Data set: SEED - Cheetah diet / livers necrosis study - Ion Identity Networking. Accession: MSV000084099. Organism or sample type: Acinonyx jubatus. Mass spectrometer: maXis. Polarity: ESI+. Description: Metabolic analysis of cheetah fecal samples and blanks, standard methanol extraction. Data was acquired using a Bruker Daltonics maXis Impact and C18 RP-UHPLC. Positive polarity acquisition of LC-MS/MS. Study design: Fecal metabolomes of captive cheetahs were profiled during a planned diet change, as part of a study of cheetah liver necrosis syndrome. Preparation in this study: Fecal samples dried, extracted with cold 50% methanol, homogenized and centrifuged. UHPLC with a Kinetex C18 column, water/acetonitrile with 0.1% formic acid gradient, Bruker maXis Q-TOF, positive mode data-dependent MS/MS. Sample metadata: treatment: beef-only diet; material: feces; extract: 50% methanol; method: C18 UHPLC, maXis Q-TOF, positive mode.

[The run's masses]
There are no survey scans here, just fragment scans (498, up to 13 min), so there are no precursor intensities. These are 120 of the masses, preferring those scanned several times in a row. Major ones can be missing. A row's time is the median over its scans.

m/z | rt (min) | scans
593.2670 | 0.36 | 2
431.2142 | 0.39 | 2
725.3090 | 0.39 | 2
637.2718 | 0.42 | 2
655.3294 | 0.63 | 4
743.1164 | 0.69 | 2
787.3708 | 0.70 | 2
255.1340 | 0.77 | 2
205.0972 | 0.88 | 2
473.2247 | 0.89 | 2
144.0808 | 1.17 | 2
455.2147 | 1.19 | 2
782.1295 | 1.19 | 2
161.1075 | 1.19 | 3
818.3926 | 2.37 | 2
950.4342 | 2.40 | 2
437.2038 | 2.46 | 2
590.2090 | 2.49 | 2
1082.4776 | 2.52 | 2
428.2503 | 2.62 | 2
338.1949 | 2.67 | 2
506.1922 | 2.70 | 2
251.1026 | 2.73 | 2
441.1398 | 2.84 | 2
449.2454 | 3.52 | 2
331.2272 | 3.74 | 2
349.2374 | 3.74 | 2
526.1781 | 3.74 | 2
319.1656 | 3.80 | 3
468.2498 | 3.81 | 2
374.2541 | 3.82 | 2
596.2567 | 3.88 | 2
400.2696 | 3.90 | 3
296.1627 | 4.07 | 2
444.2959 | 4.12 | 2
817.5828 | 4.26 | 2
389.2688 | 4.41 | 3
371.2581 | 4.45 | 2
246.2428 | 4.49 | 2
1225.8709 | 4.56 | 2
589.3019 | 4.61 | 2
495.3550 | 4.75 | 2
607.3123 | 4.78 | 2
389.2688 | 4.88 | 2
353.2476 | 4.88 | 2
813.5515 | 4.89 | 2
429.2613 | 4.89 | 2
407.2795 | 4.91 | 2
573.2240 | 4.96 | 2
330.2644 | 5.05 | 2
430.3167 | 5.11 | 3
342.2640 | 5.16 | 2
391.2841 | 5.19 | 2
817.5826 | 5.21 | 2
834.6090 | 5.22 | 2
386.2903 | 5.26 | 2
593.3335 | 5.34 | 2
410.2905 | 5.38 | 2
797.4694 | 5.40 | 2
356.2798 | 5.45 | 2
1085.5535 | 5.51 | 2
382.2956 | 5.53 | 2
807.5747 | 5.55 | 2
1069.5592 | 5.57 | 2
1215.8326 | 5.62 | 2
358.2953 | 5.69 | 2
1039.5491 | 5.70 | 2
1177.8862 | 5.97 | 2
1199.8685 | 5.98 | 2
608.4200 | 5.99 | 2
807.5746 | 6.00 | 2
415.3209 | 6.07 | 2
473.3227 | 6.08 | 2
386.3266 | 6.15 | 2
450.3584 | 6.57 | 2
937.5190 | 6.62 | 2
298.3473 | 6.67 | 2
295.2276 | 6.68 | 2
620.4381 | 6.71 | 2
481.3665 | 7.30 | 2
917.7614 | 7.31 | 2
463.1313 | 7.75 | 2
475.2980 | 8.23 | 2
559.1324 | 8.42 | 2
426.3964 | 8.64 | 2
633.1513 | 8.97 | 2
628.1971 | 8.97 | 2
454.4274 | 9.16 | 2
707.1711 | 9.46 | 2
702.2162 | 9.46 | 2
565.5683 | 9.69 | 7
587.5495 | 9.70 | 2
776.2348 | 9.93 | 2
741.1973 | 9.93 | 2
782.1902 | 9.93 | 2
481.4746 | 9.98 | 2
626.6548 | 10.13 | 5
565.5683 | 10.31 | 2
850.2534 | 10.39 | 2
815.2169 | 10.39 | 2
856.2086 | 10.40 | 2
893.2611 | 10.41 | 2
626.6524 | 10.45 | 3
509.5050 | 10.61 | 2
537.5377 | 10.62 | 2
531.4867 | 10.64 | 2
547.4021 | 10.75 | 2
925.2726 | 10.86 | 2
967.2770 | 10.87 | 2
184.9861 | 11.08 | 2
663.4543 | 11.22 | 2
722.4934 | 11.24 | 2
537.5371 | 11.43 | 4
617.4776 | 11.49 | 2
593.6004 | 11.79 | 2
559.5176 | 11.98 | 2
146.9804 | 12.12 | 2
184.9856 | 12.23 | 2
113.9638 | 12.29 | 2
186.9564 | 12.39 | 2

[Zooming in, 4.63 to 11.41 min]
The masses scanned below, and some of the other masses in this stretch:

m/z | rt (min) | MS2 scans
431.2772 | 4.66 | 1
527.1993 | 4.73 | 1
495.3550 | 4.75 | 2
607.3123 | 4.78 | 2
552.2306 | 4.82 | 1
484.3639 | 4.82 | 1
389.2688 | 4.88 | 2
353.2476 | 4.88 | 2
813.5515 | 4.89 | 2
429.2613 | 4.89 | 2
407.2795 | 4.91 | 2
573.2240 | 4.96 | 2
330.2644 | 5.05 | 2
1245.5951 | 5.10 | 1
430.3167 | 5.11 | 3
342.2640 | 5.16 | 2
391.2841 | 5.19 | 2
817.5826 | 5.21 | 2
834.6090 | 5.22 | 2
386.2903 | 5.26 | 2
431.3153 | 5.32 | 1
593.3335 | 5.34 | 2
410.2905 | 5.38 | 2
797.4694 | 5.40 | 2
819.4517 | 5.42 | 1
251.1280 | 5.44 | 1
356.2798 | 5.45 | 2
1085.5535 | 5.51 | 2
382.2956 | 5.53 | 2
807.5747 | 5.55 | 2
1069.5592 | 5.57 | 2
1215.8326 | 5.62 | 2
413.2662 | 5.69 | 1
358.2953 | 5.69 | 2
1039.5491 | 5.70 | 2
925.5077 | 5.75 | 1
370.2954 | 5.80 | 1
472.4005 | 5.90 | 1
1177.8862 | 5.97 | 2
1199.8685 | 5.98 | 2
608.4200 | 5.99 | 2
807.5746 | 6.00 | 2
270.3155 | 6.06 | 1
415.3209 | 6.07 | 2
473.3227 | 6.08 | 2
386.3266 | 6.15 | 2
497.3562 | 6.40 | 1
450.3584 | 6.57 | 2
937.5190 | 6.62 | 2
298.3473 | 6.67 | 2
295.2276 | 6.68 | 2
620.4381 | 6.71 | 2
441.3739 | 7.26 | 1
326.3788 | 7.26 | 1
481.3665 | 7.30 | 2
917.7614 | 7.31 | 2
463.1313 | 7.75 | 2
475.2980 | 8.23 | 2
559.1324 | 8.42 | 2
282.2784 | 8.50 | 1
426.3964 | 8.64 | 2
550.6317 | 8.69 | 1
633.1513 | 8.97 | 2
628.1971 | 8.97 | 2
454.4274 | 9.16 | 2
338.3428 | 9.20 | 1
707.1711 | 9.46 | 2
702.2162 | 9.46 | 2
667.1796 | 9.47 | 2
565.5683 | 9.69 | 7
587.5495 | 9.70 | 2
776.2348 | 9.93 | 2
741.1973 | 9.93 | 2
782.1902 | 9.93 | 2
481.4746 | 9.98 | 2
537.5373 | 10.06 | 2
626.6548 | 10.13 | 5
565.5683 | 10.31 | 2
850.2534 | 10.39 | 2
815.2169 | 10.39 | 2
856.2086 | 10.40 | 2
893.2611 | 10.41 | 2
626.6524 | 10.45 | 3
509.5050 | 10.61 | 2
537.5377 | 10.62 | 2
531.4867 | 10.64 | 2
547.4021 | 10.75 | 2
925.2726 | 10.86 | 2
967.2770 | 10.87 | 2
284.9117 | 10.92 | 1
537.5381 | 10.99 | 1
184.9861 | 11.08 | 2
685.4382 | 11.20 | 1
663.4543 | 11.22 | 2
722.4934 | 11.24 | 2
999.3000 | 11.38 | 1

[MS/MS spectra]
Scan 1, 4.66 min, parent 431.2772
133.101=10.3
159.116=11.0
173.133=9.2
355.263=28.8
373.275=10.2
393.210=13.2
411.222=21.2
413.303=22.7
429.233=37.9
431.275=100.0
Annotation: The ion is C24H40NaO5+.

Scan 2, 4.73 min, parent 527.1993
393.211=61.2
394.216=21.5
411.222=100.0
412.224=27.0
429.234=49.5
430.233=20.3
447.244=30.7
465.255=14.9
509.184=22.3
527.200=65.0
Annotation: Losses from the precursor: SO3 to 447.244.

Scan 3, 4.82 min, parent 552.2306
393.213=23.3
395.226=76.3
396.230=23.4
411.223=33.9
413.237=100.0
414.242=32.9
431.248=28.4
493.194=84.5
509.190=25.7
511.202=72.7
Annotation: No annotation.

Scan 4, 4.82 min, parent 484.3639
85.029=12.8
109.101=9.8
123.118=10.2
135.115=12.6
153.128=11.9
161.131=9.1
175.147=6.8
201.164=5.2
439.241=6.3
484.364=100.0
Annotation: Ion formula probably C27H50NO6+. A better scan would help confirm this.

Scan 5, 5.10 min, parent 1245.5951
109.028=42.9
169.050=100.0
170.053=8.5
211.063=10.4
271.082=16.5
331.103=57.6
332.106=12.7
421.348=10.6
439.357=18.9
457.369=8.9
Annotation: Tentatively Soyasaponin Ah, CC(=O)OCC1OC(OC2C(O)COC(OC3C(O)C(C)(C)CC4C5=CCC6C7(C)CCC(OC8OC(C(=O)O)C(O)C(O)C8OC8OCC(O)C(O)C8O)C(C)(CO)C7CCC6(C)C5(C)CCC43C)C2O)C(OC(C)=O)C(OC(C)=O)C1OC(C)=O or a related isomer (C60H92O27, [M+H]+). (p = 0.69). Class: Prenol lipids.
Fragment ions:
  457.369 = C30H49O3+
  439.357 = C30H47O2+
  331.103 = C14H19O9+
  271.082 = C12H15O7+
  169.050 = C8H9O4+
  109.028 = C6H5O2+

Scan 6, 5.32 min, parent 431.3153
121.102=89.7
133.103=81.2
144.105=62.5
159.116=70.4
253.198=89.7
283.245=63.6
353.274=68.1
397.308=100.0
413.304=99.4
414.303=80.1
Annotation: The ion is C27H43O4+.

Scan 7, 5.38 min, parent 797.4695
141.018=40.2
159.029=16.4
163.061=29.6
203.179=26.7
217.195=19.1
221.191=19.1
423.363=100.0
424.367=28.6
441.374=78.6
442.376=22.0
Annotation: Tentatively Soyasaponin III, CC1(C)CC(O)C2(C)CCC3(C)C(=CCC4C5(C)CCC(OC6OC(C(=O)O)C(O)C(O)C6OC6OC(CO)C(O)C(O)C6O)C(C)(CO)C5CCC43C)C2C1 or a related isomer (C42H68O14, [M+H]+). (p = 0.69). Class: Prenol lipids.
Fragment ions:
  441.374 = C30H49O2+
  423.363 = C30H47O+
  221.191 = C15H25O+
  217.195 = C16H25+
  203.179 = C15H23+
  163.061 = C6H11O5+
  159.029 = C6H7O5+
  141.018 = C6H5O4+

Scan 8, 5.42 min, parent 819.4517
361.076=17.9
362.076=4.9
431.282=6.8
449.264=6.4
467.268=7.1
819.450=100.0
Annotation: Appears at about the same time as scan 7, and together they fit one molecule, C42H68O14, as [M+H]+ there and [M+Na]+ here. That would make the ion C42H68NaO14+.

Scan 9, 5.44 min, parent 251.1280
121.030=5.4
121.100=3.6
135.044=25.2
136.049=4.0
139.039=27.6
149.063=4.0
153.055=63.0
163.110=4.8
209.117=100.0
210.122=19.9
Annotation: Ion C14H19O4+, likely [M+H]+ of C14H18O4; structure open. (p = 0.79).
Fragment ions:
  209.117 = C12H17O3+
  153.055 = C8H9O3+
  139.039 = C7H7O3+
  135.044 = C8H7O2+

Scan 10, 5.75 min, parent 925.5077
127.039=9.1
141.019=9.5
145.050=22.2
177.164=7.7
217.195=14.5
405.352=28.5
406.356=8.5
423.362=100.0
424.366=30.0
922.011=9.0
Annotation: Low-mass fragments fit 145.050 C6H9O4+, 141.019 C6H5O4+, 127.039 C6H7O3+.

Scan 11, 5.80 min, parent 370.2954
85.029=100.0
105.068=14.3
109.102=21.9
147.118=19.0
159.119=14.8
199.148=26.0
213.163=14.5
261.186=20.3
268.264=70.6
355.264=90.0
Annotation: Likely the lipid CAR 14:1 (C21H40NO4, [M]+). (p = 0.72).
Fragment ions:
  268.264 = C17H34NO+
  199.148 = C15H19+
  147.118 = C11H15+
  109.102 = C8H13+
  85.029 = C4H5O2+

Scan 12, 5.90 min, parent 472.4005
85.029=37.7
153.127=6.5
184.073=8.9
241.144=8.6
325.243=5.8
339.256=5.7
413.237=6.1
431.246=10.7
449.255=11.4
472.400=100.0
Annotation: A weak lead: CAR 20:0;O, C27H53NO5, [M+H]+.

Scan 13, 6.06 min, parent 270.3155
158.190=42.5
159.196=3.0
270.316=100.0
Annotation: Ion formula probably C18H40N+. (p = 0.65). Class: Organonitrogen compounds.
Fragment ions:
  270.316 = precursor
  158.190 = C10H24N+

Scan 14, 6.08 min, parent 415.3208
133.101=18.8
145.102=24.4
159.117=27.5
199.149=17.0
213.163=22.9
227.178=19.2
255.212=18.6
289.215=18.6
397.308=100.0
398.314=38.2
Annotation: The ion is C27H43O3+. (p = 1.00). Class: Steroids and steroid derivatives.
Fragment ions:
  255.212 = C19H27+
  213.163 = C16H21+
  159.117 = C12H15+
  145.102 = C11H13+
  133.101 = C10H13+

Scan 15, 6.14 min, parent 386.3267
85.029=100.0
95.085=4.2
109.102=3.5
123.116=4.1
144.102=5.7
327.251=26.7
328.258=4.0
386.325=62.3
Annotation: The ion is C22H44NO4+. A better scan would help confirm this. (p = 0.95).
Fragment ions:
  386.325 = precursor
  144.102 = C7H14NO2+
  95.085 = C7H11+
  85.029 = C4H5O2+

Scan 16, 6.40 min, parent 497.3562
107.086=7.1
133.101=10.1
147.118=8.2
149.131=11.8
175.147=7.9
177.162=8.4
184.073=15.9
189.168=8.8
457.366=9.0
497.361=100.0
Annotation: Low-mass fragments fit 133.101 C10H13+, 107.086 C8H11+.

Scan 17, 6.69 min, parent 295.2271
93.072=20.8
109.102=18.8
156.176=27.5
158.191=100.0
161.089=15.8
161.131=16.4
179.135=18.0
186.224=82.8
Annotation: Ion formula probably C18H31O3+. A better scan would help confirm this. Much of the strong signal is not assigned to this ion.

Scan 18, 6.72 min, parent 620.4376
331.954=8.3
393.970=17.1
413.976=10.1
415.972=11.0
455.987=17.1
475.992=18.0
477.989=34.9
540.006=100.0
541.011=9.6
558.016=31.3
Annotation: Ion formula probably C32H62NO10+. The call may need more than this one scan. Much of the strong signal is not assigned to this ion.

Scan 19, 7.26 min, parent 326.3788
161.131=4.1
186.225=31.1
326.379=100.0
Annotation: The ion is C22H48N+. A better scan would help confirm this.

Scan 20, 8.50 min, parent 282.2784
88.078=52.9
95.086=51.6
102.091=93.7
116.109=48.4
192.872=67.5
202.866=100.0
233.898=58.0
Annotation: Ion formula probably C18H36NO+. Much of the strong signal is not assigned to this ion.

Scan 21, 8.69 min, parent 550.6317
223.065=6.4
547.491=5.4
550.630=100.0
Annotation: Likely siloxane background ion. (p = 0.95)

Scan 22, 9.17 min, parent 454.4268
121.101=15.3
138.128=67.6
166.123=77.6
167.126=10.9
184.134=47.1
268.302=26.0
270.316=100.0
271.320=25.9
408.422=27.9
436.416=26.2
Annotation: Tentatively 10-(octadecylamino)-10-oxodecanoic acid, CCCCCCCCCCCCCCCCCCNC(=O)CCCCCCCCC(=O)O or a related isomer (C28H55NO3, [M+H]+). (p = 0.69). Class: Fatty Acyls.
Fragment ions:
  436.416 = C28H54NO2+
  408.422 = C27H54NO+
  270.316 = C18H40N+
  184.134 = C10H18NO2+
  166.123 = C10H16NO+
  138.128 = C9H16N+
  121.101 = C9H13+

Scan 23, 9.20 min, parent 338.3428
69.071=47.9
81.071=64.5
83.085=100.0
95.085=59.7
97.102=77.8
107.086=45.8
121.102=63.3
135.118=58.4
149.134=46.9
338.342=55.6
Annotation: Ion C22H44NO+, likely [M+H]+ of C22H43NO; structure open. (p = 0.96). Class: Fatty Acyls.
Fragment ions:
  338.342 = precursor
  135.118 = C10H15+
  107.086 = C8H11+
  97.102 = C7H13+
  95.085 = C7H11+
  83.085 = C6H11+
  69.071 = C5H9+

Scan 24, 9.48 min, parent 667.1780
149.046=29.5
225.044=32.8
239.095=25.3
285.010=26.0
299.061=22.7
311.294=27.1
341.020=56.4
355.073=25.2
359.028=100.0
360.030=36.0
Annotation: Likely siloxane background ion. (p = 0.95)

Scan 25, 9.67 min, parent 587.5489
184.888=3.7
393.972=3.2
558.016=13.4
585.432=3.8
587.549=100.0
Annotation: The ion is C36H72N2NaO2+. This ion alone may not settle the call.

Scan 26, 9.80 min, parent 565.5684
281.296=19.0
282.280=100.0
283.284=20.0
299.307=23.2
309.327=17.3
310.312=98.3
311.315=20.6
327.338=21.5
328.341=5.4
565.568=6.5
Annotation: [M+H]+ of C36H72N2O2; probably N-[2-(hexadecanoylamino)ethyl]octadecanamide, CCCCCCCCCCCCCCCCCC(=O)NCCNC(=O)CCCCCCCCCCCCCCC or a near isomer. (p = 0.73). Class: Fatty Acyls.
Fragment ions:
  565.568 = precursor
  327.338 = C20H43N2O+
  309.327 = C20H41N2+
  299.307 = C18H39N2O+
  282.280 = C18H36NO+
  281.296 = C18H37N2+

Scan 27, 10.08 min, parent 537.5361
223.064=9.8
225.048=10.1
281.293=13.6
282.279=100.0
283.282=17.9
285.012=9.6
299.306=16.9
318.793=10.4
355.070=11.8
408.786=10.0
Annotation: Ion C34H69N2O2+, likely [M+H]+ of C34H68N2O2; structure open. (p = 0.77). Class: Fatty Acyls.
Possible structures for C34H68N2O2 [M+H]+ (probability):
  0.39 N-[2-(hexadecanoylamino)ethyl]hexadecanamide, CCCCCCCCCCCCCCCC(=O)NCCNC(=O)CCCCCCCCCCCCCCC
  0.04 2-hexyl-N-[2-(2-hexyldecanoylamino)ethyl]decanamide, CCCCCCCCC(CCCCCC)C(=O)NCCNC(=O)C(CCCCCC)CCCCCCCC
  0.57 not listed
Fragment ions:
  299.306 = C18H39N2O+
  282.279 = C18H36NO+

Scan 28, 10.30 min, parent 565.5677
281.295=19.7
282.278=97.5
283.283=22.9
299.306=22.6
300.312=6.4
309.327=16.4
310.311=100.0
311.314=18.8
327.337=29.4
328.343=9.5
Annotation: [M+H]+ of C36H72N2O2; probably N-[2-(hexadecanoylamino)ethyl]octadecanamide, CCCCCCCCCCCCCCCCCC(=O)NCCNC(=O)CCCCCCCCCCCCCCC or a near isomer. (p = 0.73). Class: Fatty Acyls.
Fragment ions:
  327.337 = C20H43N2O+
  310.311 = C20H40NO+
  309.327 = C20H41N2+
  299.306 = C18H39N2O+
  281.295 = C18H37N2+

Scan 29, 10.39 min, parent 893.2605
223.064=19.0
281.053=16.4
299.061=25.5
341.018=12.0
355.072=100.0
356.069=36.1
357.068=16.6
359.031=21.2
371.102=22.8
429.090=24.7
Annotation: Unassigned.

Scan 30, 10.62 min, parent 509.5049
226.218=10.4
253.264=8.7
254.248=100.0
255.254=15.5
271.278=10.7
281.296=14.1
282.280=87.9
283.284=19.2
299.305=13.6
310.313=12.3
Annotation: Tentatively N-[2-(tetradecanoylamino)ethyl]hexadecanamide, CCCCCCCCCCCCCCCC(=O)NCCNC(=O)CCCCCCCCCCCCC or a related isomer (C32H64N2O2, [M+H]+). (p = 0.50). Class: Fatty Acyls.
Fragment ions:
  299.305 = C18H39N2O+
  282.280 = C18H36NO+
  281.296 = C18H37N2+
  254.248 = C16H32NO+
  253.264 = C16H33N2+

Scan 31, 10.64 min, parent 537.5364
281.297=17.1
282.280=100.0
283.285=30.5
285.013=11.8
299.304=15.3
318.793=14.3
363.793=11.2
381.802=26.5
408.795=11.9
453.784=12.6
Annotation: Tentatively N-[2-(hexadecanoylamino)ethyl]hexadecanamide, CCCCCCCCCCCCCCCC(=O)NCCNC(=O)CCCCCCCCCCCCCCC or a related isomer (C34H68N2O2, [M+H]+).

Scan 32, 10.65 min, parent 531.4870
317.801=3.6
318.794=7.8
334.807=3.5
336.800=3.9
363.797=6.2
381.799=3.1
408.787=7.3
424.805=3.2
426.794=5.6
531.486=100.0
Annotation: Comes out with scan 30, and together they fit one molecule, C32H64N2O2, as [M+H]+ there and [M+Na]+ here. The ion is then C32H64N2NaO2+.

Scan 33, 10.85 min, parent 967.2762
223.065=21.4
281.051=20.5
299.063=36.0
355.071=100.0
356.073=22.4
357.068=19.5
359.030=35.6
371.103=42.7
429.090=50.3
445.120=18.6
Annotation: Unassigned.

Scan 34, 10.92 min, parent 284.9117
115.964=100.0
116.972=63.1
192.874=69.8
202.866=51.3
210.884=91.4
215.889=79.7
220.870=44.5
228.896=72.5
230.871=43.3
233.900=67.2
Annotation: Likely inorganic or metal-containing ion. (p = 0.80)

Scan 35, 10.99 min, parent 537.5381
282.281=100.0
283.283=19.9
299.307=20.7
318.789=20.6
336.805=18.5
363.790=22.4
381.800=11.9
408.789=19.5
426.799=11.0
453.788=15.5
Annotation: The ion is C34H69N2O2+. Much of the strong signal is not assigned to this ion.

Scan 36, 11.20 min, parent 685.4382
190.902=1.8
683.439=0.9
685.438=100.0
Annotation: The ion is C42H63NaO4P+. This ion alone may not settle the call.

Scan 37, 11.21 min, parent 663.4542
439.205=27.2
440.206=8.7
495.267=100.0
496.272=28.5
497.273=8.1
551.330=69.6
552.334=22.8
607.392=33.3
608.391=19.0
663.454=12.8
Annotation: Neutral formula C42H63O4P ([M+H]+); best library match Tris(2,4-di-tert-butylphenyl)phosphate, SMILES CC(C)(C)c1ccc(OP(=O)(Oc2ccc(C(C)(C)C)cc2C(C)(C)C)Oc2ccc(C(C)(C)C)cc2C(C)(C)C)c(C(C)(C)C)c1. Class: Organic phosphoric acids and derivatives.
Fragment ions:
  663.454 = precursor
  607.392 = C38H56O4P+
  551.330 = C34H48O4P+
  495.267 = C30H40O4P+
  439.205 = C26H32O4P+

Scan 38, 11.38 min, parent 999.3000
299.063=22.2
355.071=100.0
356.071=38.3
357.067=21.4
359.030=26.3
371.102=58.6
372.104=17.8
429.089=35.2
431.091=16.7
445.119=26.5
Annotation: Likely siloxane background ion. (p = 0.95)

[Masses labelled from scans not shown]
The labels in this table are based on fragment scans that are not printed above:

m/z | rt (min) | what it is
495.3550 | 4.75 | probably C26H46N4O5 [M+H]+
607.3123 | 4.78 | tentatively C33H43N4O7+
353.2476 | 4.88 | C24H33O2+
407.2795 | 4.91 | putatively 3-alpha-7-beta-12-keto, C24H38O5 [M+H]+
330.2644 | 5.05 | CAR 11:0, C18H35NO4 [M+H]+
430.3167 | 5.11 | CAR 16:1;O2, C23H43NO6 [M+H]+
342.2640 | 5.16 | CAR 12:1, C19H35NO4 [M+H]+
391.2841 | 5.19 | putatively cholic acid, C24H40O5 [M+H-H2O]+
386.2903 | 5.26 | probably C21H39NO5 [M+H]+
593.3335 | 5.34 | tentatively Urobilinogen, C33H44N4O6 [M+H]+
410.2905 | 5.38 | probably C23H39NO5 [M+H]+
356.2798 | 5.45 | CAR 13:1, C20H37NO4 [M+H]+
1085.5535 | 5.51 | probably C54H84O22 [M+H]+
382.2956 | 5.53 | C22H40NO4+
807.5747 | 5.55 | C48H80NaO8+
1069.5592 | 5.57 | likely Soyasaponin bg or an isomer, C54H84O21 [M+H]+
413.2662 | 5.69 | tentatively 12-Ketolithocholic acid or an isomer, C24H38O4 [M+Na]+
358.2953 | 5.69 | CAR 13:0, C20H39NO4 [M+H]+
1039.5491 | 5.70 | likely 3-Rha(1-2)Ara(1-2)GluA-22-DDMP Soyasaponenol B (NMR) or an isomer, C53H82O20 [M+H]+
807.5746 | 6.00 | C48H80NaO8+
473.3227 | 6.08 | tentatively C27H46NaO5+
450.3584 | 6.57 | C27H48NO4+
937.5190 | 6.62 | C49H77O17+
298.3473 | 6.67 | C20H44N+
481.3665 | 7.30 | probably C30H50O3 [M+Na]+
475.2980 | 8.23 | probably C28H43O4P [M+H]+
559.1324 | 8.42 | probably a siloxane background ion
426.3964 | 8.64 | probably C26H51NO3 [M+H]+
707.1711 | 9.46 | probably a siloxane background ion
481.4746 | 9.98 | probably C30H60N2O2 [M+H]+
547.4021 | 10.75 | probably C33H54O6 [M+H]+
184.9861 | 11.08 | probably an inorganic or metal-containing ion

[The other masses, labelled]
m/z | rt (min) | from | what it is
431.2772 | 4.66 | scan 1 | probably C24H40NaO5+
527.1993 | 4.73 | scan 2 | unassigned
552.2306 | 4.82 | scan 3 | unassigned
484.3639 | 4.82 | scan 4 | tentatively C27H50NO6+
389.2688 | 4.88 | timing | probably [M+H-H2O]+ of the molecule that gives 407.2795 (putatively 3-alpha-7-beta-12-keto)
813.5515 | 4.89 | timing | probably [2M+H]+ of the molecule that gives 407.2795 (putatively 3-alpha-7-beta-12-keto)
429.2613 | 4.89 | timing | probably [M+Na]+ of the molecule that gives 407.2795 (putatively 3-alpha-7-beta-12-keto)
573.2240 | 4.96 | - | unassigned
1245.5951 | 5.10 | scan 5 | tentatively Soyasaponin Ah or an isomer, C60H92O27 [M+H]+
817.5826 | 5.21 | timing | probably [2M+H]+ of the molecule that gives 391.2841 (putatively cholic acid)
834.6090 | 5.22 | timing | probably [2M+NH4]+ of the molecule that gives 391.2841 (putatively cholic acid)
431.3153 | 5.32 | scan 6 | probably C27H43O4+
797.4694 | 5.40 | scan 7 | tentatively Soyasaponin III or an isomer, C42H68O14 [M+H]+
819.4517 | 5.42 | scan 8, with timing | probably [M+Na]+ of the molecule that gives 797.4694 (tentatively Soyasaponin III or an isomer)
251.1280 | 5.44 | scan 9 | probably C14H18O4 [M+H]+
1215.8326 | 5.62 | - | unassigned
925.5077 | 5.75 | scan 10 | unassigned
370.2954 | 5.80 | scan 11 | likely CAR 14:1, C21H40NO4 [M]+
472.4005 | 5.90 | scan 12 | tentatively CAR 20:0;O, C27H53NO5 [M+H]+
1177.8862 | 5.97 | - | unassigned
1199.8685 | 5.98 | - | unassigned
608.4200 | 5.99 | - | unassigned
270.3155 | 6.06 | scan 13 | tentatively C18H40N+
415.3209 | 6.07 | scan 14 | C27H43O3+
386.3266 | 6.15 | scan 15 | probably C22H44NO4+
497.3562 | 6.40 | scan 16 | unassigned
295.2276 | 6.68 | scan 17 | tentatively C18H31O3+ (the spectrum may be mixed)
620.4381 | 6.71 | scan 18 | tentatively C32H62NO10+ (the spectrum may be mixed)
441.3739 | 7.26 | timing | probably [M+H-H2O]+ of the molecule that gives 481.3665 (C30H50O3)
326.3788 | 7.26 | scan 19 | probably C22H48N+
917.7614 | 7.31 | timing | probably [2M+H]+ of the molecule that gives 481.3665 (C30H50O3)
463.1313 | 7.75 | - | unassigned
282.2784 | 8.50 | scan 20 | tentatively C18H36NO+ (the spectrum may be mixed)
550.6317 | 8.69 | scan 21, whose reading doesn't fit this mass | unassigned
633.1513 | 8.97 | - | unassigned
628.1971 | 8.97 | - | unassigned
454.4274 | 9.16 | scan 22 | tentatively 10-(octadecylamino)-10-oxodecanoic acid or an isomer, C28H55NO3 [M+H]+, usually a lab contaminant
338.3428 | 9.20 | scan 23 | probably C22H43NO [M+H]+
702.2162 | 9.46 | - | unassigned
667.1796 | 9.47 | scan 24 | probably a siloxane background ion
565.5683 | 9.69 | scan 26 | likely N-[2-(hexadecanoylamino)ethyl]octadecanamide or an isomer, C36H72N2O2 [M+H]+, usually a lab contaminant
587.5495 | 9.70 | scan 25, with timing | probably [M+Na]+ of the molecule that gives 565.5683 (likely N-[2-(hexadecanoylamino)ethyl]octadecanamide or an isomer), usually a lab contaminant
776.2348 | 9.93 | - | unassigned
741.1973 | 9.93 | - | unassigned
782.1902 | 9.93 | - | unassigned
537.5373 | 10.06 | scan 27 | probably C34H68N2O2 [M+H]+
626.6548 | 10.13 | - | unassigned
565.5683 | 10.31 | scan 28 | likely N-[2-(hexadecanoylamino)ethyl]octadecanamide or an isomer, C36H72N2O2 [M+H]+, usually a lab contaminant
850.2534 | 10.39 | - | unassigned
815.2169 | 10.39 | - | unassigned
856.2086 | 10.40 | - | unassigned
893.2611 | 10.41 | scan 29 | unassigned
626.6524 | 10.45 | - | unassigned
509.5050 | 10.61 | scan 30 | tentatively N-[2-(tetradecanoylamino)ethyl]hexadecanamide or an isomer, C32H64N2O2 [M+H]+, usually a lab contaminant
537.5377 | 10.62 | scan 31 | tentatively N-[2-(hexadecanoylamino)ethyl]hexadecanamide or an isomer, C34H68N2O2 [M+H]+, usually a lab contaminant
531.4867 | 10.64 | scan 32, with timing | probably [M+Na]+ of the molecule that gives 509.5050 (C32H64N2O2), usually a lab contaminant
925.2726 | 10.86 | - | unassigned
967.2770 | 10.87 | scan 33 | unassigned
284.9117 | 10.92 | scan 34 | probably an inorganic or metal-containing ion
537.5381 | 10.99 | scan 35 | probably C34H69N2O2+ (the spectrum may be mixed)
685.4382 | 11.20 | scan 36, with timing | probably [M+Na]+ of the molecule that gives 663.4543 (putatively Tris(2,4-di-tert-butylphenyl)phosphate), usually a lab contaminant
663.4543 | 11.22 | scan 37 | putatively Tris(2,4-di-tert-butylphenyl)phosphate, C42H63O4P [M+H]+, usually a lab contaminant
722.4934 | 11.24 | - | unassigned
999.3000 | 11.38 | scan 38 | probably a siloxane background ion

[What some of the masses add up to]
- At 4.91 min, 4 masses probably come from one molecule, putatively 3-alpha-7-beta-12-keto (C24H38O5): 407.2795 [M+H]+, 429.2613 [M+Na]+, 389.2688 [M+H-H2O]+ and 813.5515 [2M+H]+.
- At 5.19 min, 3 masses probably come from one molecule, putatively cholic acid (C24H40O5): 391.2841 [M+H-H2O]+, 817.5826 [2M+H]+ and 834.6090 [2M+NH4]+.
- At 5.40 min, 2 masses probably come from one molecule, tentatively Soyasaponin III or an isomer (C42H68O14): 797.4694 [M+H]+ and 819.4517 [M+Na]+.
- At 7.30 min, 3 masses probably come from one molecule, C30H50O3: 481.3665 [M+Na]+, 441.3739 [M+H-H2O]+ and 917.7614 [2M+H]+.
- At 9.69 min, 2 masses probably come from one molecule, likely N-[2-(hexadecanoylamino)ethyl]octadecanamide or an isomer (C36H72N2O2), usually a lab contaminant: 565.5683 [M+H]+ and 587.5495 [M+Na]+.
- At 10.61 min, 2 masses probably come from one molecule, tentatively N-[2-(tetradecanoylamino)ethyl]hexadecanamide or an isomer (C32H64N2O2), usually a lab contaminant: 509.5050 [M+H]+ and 531.4867 [M+Na]+.
- At 11.22 min, 2 masses probably come from one molecule, putatively Tris(2,4-di-tert-butylphenyl)phosphate (C42H63O4P), usually a lab contaminant: 663.4543 [M+H]+ and 685.4382 [M+Na]+.